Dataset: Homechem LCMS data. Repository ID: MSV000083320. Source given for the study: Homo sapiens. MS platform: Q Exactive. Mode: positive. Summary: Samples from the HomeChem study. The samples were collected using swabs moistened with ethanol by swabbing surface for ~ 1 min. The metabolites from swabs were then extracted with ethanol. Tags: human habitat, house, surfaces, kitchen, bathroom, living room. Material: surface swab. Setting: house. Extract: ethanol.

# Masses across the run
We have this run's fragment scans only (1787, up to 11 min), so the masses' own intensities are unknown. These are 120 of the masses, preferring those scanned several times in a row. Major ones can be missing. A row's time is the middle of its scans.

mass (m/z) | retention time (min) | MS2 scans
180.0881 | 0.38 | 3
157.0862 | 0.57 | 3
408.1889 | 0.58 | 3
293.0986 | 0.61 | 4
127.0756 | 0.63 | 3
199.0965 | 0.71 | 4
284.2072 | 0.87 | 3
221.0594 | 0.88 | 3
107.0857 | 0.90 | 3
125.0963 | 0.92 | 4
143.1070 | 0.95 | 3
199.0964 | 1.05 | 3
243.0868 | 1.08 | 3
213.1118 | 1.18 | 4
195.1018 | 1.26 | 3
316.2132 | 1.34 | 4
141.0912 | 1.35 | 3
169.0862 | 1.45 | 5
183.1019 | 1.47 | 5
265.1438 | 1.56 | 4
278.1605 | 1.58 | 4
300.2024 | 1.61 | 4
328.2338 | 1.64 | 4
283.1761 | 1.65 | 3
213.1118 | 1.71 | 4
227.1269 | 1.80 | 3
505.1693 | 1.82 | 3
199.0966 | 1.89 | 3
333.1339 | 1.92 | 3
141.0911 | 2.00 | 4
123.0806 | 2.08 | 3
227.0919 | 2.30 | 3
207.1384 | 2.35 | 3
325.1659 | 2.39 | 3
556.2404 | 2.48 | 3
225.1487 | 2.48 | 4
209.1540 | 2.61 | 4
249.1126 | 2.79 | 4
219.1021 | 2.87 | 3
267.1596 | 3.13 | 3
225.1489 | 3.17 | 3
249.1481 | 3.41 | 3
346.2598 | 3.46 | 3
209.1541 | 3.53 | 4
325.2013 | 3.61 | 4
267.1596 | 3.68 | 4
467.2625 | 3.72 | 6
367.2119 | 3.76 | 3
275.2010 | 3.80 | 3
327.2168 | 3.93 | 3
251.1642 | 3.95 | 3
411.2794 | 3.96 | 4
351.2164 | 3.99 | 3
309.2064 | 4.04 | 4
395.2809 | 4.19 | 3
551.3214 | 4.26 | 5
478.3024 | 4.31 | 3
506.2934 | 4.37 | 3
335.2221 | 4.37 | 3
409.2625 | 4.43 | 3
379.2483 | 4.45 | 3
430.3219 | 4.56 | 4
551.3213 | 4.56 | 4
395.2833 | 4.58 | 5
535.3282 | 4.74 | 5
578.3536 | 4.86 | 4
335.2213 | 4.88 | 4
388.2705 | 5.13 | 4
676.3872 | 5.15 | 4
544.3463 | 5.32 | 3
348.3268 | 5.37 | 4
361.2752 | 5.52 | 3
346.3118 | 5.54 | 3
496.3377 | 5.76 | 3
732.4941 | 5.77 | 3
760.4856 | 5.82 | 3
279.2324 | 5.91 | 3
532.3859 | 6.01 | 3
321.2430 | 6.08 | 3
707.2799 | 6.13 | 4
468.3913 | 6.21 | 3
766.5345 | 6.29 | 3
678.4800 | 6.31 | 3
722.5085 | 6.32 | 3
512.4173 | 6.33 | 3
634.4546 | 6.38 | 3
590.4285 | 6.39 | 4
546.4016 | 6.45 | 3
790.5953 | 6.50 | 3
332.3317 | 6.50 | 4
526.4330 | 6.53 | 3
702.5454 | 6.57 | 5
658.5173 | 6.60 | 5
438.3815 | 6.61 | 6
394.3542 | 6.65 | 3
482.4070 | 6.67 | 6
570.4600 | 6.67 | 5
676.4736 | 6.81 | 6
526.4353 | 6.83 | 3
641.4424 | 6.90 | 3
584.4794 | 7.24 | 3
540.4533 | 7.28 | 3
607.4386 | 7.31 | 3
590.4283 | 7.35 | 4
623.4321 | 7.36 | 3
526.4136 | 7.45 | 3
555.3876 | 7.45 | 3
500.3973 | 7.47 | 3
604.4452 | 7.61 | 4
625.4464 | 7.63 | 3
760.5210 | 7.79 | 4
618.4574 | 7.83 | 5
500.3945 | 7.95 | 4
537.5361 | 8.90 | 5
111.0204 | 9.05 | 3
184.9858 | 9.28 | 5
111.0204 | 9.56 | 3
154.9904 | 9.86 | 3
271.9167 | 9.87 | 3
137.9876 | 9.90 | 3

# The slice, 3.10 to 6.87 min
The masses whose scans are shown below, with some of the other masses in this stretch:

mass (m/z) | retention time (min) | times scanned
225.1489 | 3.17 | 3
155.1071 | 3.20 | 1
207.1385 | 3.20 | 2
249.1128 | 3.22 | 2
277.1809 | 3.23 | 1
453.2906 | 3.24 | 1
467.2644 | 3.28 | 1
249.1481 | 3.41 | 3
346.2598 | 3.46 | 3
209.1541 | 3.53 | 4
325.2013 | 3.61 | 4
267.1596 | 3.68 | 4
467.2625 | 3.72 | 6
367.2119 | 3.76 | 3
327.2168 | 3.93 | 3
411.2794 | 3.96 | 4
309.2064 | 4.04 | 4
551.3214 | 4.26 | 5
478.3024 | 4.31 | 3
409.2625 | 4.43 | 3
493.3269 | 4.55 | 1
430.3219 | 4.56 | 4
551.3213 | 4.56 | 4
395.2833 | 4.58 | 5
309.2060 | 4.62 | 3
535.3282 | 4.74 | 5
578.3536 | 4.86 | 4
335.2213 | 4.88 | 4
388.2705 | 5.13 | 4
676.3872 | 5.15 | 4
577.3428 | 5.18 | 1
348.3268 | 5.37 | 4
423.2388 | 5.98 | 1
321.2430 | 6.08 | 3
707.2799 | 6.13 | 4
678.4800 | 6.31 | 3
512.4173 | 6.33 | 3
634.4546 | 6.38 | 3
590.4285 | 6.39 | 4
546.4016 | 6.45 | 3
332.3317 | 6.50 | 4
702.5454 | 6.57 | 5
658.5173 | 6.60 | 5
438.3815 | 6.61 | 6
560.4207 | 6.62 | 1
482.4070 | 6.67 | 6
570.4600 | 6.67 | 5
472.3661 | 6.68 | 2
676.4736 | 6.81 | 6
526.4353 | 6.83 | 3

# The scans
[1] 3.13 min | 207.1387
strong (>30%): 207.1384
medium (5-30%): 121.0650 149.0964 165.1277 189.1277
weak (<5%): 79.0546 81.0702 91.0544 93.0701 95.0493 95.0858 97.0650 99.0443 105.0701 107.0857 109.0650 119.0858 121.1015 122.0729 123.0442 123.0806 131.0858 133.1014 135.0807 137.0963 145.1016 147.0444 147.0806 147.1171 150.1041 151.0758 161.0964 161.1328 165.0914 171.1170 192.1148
The ion is C13H19O2+.
Peaks: 79.0546: C6H7+; 81.0702: C6H9+; 91.0544: C7H7+; 93.0701: C7H9+; 95.0493: C6H7O+; 95.0858: C7H11+; 97.0650: C6H9O+; 99.0443: C5H7O2+; 105.0701: C8H9+; 107.0857: C8H11+; 109.0650: C7H9O+ (C6H10O lost); 119.0858: C9H11+ (C4H8O2 lost); 121.0650: C8H9O+ (C5H10O lost); 123.0442: C7H7O2+ (C6H12 lost); 131.0858: C10H11+ (C3H8O2 lost); 137.0963: C9H13O+ (C4H6O lost); 145.1016: C11H13+ (C2H6O2 lost); 147.0806: C10H11O+ (C3H8O lost); 147.1171: C11H15+ (C2H4O2 lost); 149.0964: C10H13O+ (C3H6O lost); 150.1041: C10H14O+•; 151.0758: C9H11O2+ (C4H8 lost); 161.0964: C11H13O+ (C2H6O lost); 161.1328: C12H17+ (CH2O2 lost); 165.0914: C10H13O2+ (C3H6 lost); 165.1277: C11H17O+ (C2H2O lost); 171.1170: C13H15+ (2 H2O lost); 189.1277: C13H17O+ (H2O lost); 207.1384: C13H19O2+ (precursor)

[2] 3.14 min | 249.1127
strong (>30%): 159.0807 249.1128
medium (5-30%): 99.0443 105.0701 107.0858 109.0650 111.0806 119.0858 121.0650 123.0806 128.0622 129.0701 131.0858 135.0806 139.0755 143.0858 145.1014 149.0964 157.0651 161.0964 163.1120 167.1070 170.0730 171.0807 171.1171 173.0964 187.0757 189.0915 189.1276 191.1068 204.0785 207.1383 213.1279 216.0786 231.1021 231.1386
The ion is C14H17O4+.
Peaks: 99.0443: C5H7O2+; 105.0701: C8H9+; 107.0858: C8H11+; 109.0650: C7H9O+; 111.0806: C7H11O+; 119.0858: C9H11+; 121.0650: C8H9O+; 128.0622: C10H8+•; 129.0701: C10H9+; 131.0858: C10H11+; 139.0755: C8H11O2+; 143.0858: C11H11+; 145.1014: C11H13+; 149.0964: C10H13O+; 157.0651: C11H9O+ (C3H8O3 lost); 159.0807: C11H11O+ (C3H6O3 lost); 161.0964: C11H13O+ (C3H4O3 lost); 163.1120: C11H15O+ (C3H2O3 lost); 167.1070: C10H15O2+ (C4H2O2 lost); 170.0730: C12H10O+•; 171.0807: C12H11O+ (C2H6O3 lost); 171.1171: C13H15+ (CH2O4 lost); 173.0964: C12H13O+ (C2H4O3 lost); 187.0757: C12H11O2+ (C2H6O2 lost); 189.0915: C12H13O2+ (C2H4O2 lost); 191.1068: C12H15O2+ (C2H2O2 lost); 204.0785: C12H12O3+•; 216.0786: C13H12O3+•; 231.1021: C14H15O3+ (H2O lost); 249.1128: C14H17O4+ (precursor)

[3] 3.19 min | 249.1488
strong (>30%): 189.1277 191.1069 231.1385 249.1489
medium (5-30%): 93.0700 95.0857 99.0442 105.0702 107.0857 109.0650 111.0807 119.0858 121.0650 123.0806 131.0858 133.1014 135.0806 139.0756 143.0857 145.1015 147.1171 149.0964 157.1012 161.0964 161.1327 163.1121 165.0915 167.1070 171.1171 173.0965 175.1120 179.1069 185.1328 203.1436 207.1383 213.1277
The ion is C15H21O3+.
Peaks: 93.0700: C7H9+; 95.0857: C7H11+; 99.0442: C5H7O2+; 105.0702: C8H9+; 107.0857: C8H11+; 109.0650: C7H9O+; 111.0807: C7H11O+; 119.0858: C9H11+; 121.0650: C8H9O+; 131.0858: C10H11+; 139.0756: C8H11O2+; 143.0857: C11H11+; 145.1015: C11H13+; 147.1171: C11H15+; 149.0964: C10H13O+; 157.1012: C12H13+ (C3H8O3 lost); 161.0964: C11H13O+ (C4H8O2 lost); 161.1327: C12H17+ (C3H4O3 lost); 163.1121: C11H15O+ (C4H6O2 lost); 165.0915: C10H13O2+ (C5H8O lost); 167.1070: C10H15O2+ (C5H6O lost); 171.1171: C13H15+ (C2H6O3 lost); 173.0965: C12H13O+ (C3H8O2 lost); 175.1120: C12H15O+ (C3H6O2 lost); 179.1069: C11H15O2+ (C4H6O lost); 185.1328: C14H17+ (CH2O2 + H2O lost); 189.1277: C13H17O+ (C2H4O2 lost); 191.1069: C12H15O2+ (C3H6O lost); 203.1436: C14H19O+ (CH2O2 lost); 207.1383: C13H19O2+ (C2H2O lost); 213.1277: C15H17O+ (2 H2O lost); 231.1385: C15H19O2+ (H2O lost); 249.1489: C15H21O3+ (precursor)

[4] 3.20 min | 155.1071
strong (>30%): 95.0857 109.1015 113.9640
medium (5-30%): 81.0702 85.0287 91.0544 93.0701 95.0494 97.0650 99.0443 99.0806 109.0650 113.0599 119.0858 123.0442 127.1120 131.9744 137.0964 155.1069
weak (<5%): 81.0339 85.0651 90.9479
Ion C9H15O2+, likely [M+H]+ of C9H14O2; structure open.
Peaks: 81.0339: C5H5O+ (C4H10O lost); 81.0702: C6H9+ (C3H6O2 lost); 85.0287: C4H5O2+ (C5H10 lost); 85.0651: C5H9O+ (C4H6O lost); 91.0544: C7H7+; 93.0701: C7H9+ (C2H6O2 lost); 95.0494: C6H7O+ (C3H8O lost); 95.0857: C7H11+ (C2H4O2 lost); 97.0650: C6H9O+ (C3H6O lost); 99.0443: C5H7O2+ (C4H8 lost); 99.0806: C6H11O+ (C3H4O lost); 109.0650: C7H9O+ (C2H6O lost); 109.1015: C8H13+ (CH2O2 lost); 113.0599: C6H9O2+ (C3H6 lost); 119.0858: C9H11+ (2 H2O lost); 127.1120: C8H15O+ (CO lost); 137.0964: C9H13O+ (H2O lost); 155.1069: C9H15O2+ (precursor)
Structure candidates for C9H14O2 [M+H]+, most likely first: 5-pent-1-enyloxolan-2-one, CCCC=CC1CCC(=O)O1 14%; 5-(3-methylbut-1-enyl)oxolan-2-one, CC(C)C=CC1CCC(=O)O1 4%; not listed 82%

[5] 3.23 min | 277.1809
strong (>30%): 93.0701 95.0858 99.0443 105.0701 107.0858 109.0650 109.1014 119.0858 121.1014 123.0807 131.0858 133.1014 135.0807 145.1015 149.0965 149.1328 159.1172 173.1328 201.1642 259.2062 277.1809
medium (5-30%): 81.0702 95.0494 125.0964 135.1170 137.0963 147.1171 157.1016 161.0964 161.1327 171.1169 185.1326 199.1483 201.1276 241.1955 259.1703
The ion is C17H25O3+.
Peaks: 81.0702: C6H9+; 93.0701: C7H9+; 95.0494: C6H7O+; 95.0858: C7H11+; 99.0443: C5H7O2+; 105.0701: C8H9+; 107.0858: C8H11+; 109.0650: C7H9O+; 109.1014: C8H13+; 119.0858: C9H11+; 131.0858: C10H11+; 135.1170: C10H15+; 137.0963: C9H13O+; 145.1015: C11H13+; 147.1171: C11H15+; 149.0965: C10H13O+; 149.1328: C11H17+; 157.1016: C12H13+; 159.1172: C12H15+; 161.0964: C11H13O+; 161.1327: C12H17+; 171.1169: C13H15+; 173.1328: C13H17+; 185.1326: C14H17+ (C3H8O3 lost); 199.1483: C15H19+ (C2H6O3 lost); 201.1276: C14H17O+ (C3H8O2 lost); 201.1642: C15H21+ (C2H4O3 lost); 259.1703: C17H23O2+ (H2O lost); 277.1809: C17H25O3+ (precursor)
Structure candidates for C17H24O3 [M+H]+, most likely first: CC(C=CC12OC1(C)CC(O)CC2(C)C)=CC=CC=O 7%; CC(C=C=C1C(C)(C)CC(O)CC1(C)O)=CC=CC=O 4%; not listed 89%

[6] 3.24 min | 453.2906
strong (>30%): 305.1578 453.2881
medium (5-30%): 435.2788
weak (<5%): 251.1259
Losses from the precursor: H2O to 435.2788. Candidate ion formulas, none certain: C23H41N4O3S+ 0.24. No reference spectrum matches.

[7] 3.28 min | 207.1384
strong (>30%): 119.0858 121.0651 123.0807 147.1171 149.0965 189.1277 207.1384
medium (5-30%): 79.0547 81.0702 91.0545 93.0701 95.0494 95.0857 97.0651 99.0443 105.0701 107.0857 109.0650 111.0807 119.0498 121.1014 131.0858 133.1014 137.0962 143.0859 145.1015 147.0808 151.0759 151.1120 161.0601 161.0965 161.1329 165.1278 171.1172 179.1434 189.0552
Ion C13H19O2+, likely [M+H]+ of C13H18O2; structure open.
Peaks: 79.0547: C6H7+; 81.0702: C6H9+; 91.0545: C7H7+; 93.0701: C7H9+; 95.0494: C6H7O+; 95.0857: C7H11+; 97.0651: C6H9O+; 99.0443: C5H7O2+; 105.0701: C8H9+; 107.0857: C8H11+; 109.0650: C7H9O+ (C6H10O lost); 111.0807: C7H11O+ (C6H8O lost); 119.0498: C8H7O+ (C5H12O lost); 119.0858: C9H11+ (C4H8O2 lost); 121.0651: C8H9O+ (C5H10O lost); 131.0858: C10H11+ (C3H8O2 lost); 137.0962: C9H13O+ (C4H6O lost); 143.0859: C11H11+; 145.1015: C11H13+ (C2H6O2 lost); 147.0808: C10H11O+ (C3H8O lost); 147.1171: C11H15+ (C2H4O2 lost); 149.0965: C10H13O+ (C3H6O lost); 151.0759: C9H11O2+ (C4H8 lost); 151.1120: C10H15O+ (C3H4O lost); 161.0965: C11H13O+ (C2H6O lost); 161.1329: C12H17+ (CH2O2 lost); 165.1278: C11H17O+ (C2H2O lost); 171.1172: C13H15+ (2 H2O lost); 179.1434: C12H19O+ (CO lost); 189.1277: C13H17O+ (H2O lost); 207.1384: C13H19O2+ (precursor)
Structure candidates for C13H18O2 [M+H]+, most likely first: 4-Oxo-b-ionone, CC(=O)C=CC1=C(C)C(=O)CCC1(C)C 7%; CC1=CCC2(O1)C(C)=CC(=O)CC2(C)C 6%; 3,5,5-trimethyl-4-[(E)-3-oxobut-1-enyl]cyclohex-3-en-1-one, CC(=O)C=CC1=C(C)CC(=O)CC1(C)C 5%; not listed 82%

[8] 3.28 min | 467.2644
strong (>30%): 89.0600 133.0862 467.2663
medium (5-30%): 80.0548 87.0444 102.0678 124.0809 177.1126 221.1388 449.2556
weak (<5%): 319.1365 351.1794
The ion is best explained as C25H39O8+.
Peaks: 87.0444: C4H7O2+; 89.0600: C4H9O2+; 177.1126: C8H17O4+; 221.1388: C10H21O5+; 449.2556: C25H37O7+ (H2O lost); 467.2663: C25H39O8+ (precursor)

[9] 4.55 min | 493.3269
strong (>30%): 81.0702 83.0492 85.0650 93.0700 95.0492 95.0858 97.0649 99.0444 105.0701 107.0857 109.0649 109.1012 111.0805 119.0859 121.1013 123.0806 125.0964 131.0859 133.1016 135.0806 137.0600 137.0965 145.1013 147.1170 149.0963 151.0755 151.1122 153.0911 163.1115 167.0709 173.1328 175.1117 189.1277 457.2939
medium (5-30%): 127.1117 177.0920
By mass alone: 173.1328 C13H17+, 167.0709 C9H11O3+, 151.1122 C10H15O+, 149.0963 C10H13O+, 147.1170 C11H15+, 145.1013 C11H13+, 137.0965 C9H13O+, 137.0600 C8H9O2+, 131.0859 C10H11+, 127.1117 C8H15O+, 119.0859 C9H11+, 111.0805 C7H11O+, 109.1012 C8H13+, 109.0649 C7H9O+, 107.0857 C8H11+, 105.0701 C8H9+, 99.0444 C5H7O2+, 97.0649 C6H9O+, 95.0858 C7H11+, 95.0492 C6H7O+, 93.0700 C7H9+, 85.0650 C5H9O+, 83.0492 C5H7O+, 81.0702 C6H9+. Candidate ion formulas, none certain: C27H45N2O6+ 0.16. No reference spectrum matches.

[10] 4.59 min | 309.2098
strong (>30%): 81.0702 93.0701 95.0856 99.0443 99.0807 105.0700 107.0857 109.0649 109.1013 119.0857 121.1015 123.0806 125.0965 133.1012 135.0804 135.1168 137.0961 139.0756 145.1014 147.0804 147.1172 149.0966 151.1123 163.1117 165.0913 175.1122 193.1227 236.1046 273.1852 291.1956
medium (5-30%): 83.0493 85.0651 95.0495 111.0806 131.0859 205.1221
By mass alone: 147.1172 C11H15+, 145.1014 C11H13+, 135.1168 C10H15+, 131.0859 C10H11+, 119.0857 C9H11+, 109.1013 C8H13+, 109.0649 C7H9O+, 107.0857 C8H11+, 105.0700 C8H9+, 99.0807 C6H11O+, 99.0443 C5H7O2+, 95.0856 C7H11+, 95.0495 C6H7O+, 93.0701 C7H9+, 85.0651 C5H9O+, 83.0493 C5H7O+, 81.0702 C6H9+. No confident formula. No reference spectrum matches.

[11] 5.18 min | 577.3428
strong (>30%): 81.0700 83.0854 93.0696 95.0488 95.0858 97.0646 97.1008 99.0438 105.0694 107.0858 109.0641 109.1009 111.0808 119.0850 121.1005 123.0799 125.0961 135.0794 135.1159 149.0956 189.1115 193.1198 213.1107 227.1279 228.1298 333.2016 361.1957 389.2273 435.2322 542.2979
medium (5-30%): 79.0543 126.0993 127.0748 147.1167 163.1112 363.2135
By mass alone: 147.1167 C11H15+, 111.0808 C7H11O+, 109.1009 C8H13+, 107.0858 C8H11+, 99.0438 C5H7O2+, 97.1008 C7H13+, 97.0646 C6H9O+, 95.0858 C7H11+, 95.0488 C6H7O+, 93.0696 C7H9+, 83.0854 C6H11+, 81.0700 C6H9+, 79.0543 C6H7+. No confident formula. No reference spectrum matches.

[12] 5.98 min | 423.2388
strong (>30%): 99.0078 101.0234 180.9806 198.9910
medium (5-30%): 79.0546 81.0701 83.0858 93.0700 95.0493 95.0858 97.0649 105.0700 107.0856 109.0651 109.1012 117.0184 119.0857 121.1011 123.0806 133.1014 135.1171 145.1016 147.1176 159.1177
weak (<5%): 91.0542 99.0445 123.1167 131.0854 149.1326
By mass alone: 147.1176 C11H15+, 145.1016 C11H13+, 135.1171 C10H15+, 119.0857 C9H11+, 117.0184 C4H5O4+, 109.1012 C8H13+, 109.0651 C7H9O+, 107.0856 C8H11+, 105.0700 C8H9+, 101.0234 C4H5O3+, 99.0078 C4H3O3+, 97.0649 C6H9O+, 95.0858 C7H11+, 95.0493 C6H7O+, 93.0700 C7H9+, 83.0858 C6H11+, 81.0701 C6H9+, 79.0546 C6H7+. No confident formula. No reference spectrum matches.

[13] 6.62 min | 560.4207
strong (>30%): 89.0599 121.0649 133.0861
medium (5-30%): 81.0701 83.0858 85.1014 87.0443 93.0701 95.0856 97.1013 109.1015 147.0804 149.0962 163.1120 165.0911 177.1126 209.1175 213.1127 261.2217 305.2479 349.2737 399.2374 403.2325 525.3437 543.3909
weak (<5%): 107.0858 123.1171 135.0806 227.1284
By mass alone: 163.1120 C11H15O+, 149.0962 C10H13O+, 121.0649 C8H9O+, 109.1015 C8H13+, 97.1013 C7H13+, 95.0856 C7H11+, 93.0701 C7H9+, 89.0599 C4H9O2+, 87.0443 C4H7O2+, 85.1014 C6H13+, 83.0858 C6H11+, 81.0701 C6H9+. No confident formula. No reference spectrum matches.

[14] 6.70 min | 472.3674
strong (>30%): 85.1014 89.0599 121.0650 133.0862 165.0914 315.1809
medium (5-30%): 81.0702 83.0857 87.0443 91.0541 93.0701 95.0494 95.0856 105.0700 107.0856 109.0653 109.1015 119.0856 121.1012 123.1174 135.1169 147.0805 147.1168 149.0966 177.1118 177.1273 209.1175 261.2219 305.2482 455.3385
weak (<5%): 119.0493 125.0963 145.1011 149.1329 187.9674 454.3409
By mass alone: 165.0914 C10H13O2+, 149.0966 C10H13O+, 147.1168 C11H15+, 135.1169 C10H15+, 123.1174 C9H15+, 121.0650 C8H9O+, 119.0856 C9H11+, 109.1015 C8H13+, 109.0653 C7H9O+, 107.0856 C8H11+, 105.0700 C8H9+, 95.0856 C7H11+, 95.0494 C6H7O+, 93.0701 C7H9+, 91.0541 C7H7+, 89.0599 C4H9O2+, 87.0443 C4H7O2+, 85.1014 C6H13+, 83.0857 C6H11+, 81.0702 C6H9+. No confident formula. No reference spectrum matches.

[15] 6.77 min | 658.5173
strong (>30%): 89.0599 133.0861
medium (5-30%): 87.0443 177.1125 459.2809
By mass alone: 89.0599 C4H9O2+, 87.0443 C4H7O2+. No confident formula. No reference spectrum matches.

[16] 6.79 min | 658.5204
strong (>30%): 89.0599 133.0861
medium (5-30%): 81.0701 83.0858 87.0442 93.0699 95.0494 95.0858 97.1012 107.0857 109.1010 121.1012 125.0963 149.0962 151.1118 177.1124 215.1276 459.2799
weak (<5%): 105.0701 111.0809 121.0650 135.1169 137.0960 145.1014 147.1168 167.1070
By mass alone: 151.1118 C10H15O+, 149.0962 C10H13O+, 109.1010 C8H13+, 107.0857 C8H11+, 97.1012 C7H13+, 95.0858 C7H11+, 95.0494 C6H7O+, 93.0699 C7H9+, 89.0599 C4H9O2+, 87.0442 C4H7O2+, 83.0858 C6H11+, 81.0701 C6H9+. No confident formula. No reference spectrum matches.

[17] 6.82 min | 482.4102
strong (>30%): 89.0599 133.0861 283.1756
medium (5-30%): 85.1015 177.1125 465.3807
By mass alone: 89.0599 C4H9O2+, 85.1015 C6H13+. No confident formula. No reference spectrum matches.

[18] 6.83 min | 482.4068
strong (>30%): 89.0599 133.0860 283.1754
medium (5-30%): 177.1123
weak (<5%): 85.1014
Ion C25H56NO7+, likely [M+NH4]+ of C25H52O7; structure open. Likely class: Organooxygen compounds.
Peaks: 85.1014: C6H13+; 283.1754: C12H27O7+
Structure candidates for C25H52O7 [M+NH4]+, most likely first: CCCCCCCCCCCCCOCCOCCOCCOCCOCCOCCO 27%; CCCCCCCCCCCC(C)OCCOCCOCCOCCOCCOCCO (in silico) 8%; not listed 65%

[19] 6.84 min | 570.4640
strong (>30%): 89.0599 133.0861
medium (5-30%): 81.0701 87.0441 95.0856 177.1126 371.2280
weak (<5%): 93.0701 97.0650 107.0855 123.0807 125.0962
By mass alone: 95.0856 C7H11+, 89.0599 C4H9O2+, 87.0441 C4H7O2+, 81.0701 C6H9+. No confident formula. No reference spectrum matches.

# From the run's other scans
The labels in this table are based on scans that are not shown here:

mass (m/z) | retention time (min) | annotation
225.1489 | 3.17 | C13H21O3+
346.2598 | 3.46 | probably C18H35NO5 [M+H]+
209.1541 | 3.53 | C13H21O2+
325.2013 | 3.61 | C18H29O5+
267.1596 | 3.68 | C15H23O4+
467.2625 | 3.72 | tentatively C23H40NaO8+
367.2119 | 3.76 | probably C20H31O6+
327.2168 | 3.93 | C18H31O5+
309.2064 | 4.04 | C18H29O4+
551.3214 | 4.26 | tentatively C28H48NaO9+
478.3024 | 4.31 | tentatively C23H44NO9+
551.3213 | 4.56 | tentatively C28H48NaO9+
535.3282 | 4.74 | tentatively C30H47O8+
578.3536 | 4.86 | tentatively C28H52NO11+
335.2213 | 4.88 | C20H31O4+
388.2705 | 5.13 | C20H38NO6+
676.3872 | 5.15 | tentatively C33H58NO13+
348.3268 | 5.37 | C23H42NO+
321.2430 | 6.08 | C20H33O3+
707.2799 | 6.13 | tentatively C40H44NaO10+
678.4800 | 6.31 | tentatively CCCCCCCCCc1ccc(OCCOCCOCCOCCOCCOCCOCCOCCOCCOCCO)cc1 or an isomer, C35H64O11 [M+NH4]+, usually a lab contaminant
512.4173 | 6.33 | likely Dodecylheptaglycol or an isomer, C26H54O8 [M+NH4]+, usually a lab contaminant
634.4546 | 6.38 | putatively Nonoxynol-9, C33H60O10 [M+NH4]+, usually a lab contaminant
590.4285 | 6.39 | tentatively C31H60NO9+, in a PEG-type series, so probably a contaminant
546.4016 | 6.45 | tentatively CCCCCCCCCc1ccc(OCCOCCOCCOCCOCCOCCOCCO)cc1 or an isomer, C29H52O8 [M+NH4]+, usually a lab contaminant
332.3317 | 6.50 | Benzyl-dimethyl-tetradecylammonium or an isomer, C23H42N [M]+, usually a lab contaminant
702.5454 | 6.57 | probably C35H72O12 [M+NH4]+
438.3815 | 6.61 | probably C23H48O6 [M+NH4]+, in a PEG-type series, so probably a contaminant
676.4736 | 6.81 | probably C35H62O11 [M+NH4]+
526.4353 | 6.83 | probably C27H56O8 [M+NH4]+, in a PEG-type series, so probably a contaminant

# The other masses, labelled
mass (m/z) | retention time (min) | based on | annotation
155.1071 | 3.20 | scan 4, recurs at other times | probably C9H14O2 [M+H]+ (perhaps background, or a peak's tail)
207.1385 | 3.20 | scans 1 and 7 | probably C13H18O2 [M+H]+
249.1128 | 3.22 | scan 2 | C14H17O4+
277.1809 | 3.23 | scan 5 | C17H25O3+
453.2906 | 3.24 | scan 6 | unknown
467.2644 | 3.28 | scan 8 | C25H39O8+
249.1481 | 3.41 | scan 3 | C15H21O3+
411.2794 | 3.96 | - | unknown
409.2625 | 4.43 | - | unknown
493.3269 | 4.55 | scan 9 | unknown
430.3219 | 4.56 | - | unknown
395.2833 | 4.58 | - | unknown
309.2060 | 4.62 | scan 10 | unknown
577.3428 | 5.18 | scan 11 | unknown
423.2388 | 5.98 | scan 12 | unknown
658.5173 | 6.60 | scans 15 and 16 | unknown
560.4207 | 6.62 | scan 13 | unknown
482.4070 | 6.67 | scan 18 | probably C25H52O7 [M+NH4]+, in a PEG-type series, so probably a contaminant
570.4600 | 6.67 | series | probably an ethoxylated polymer, in a series with steps of C2H4O
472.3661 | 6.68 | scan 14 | unknown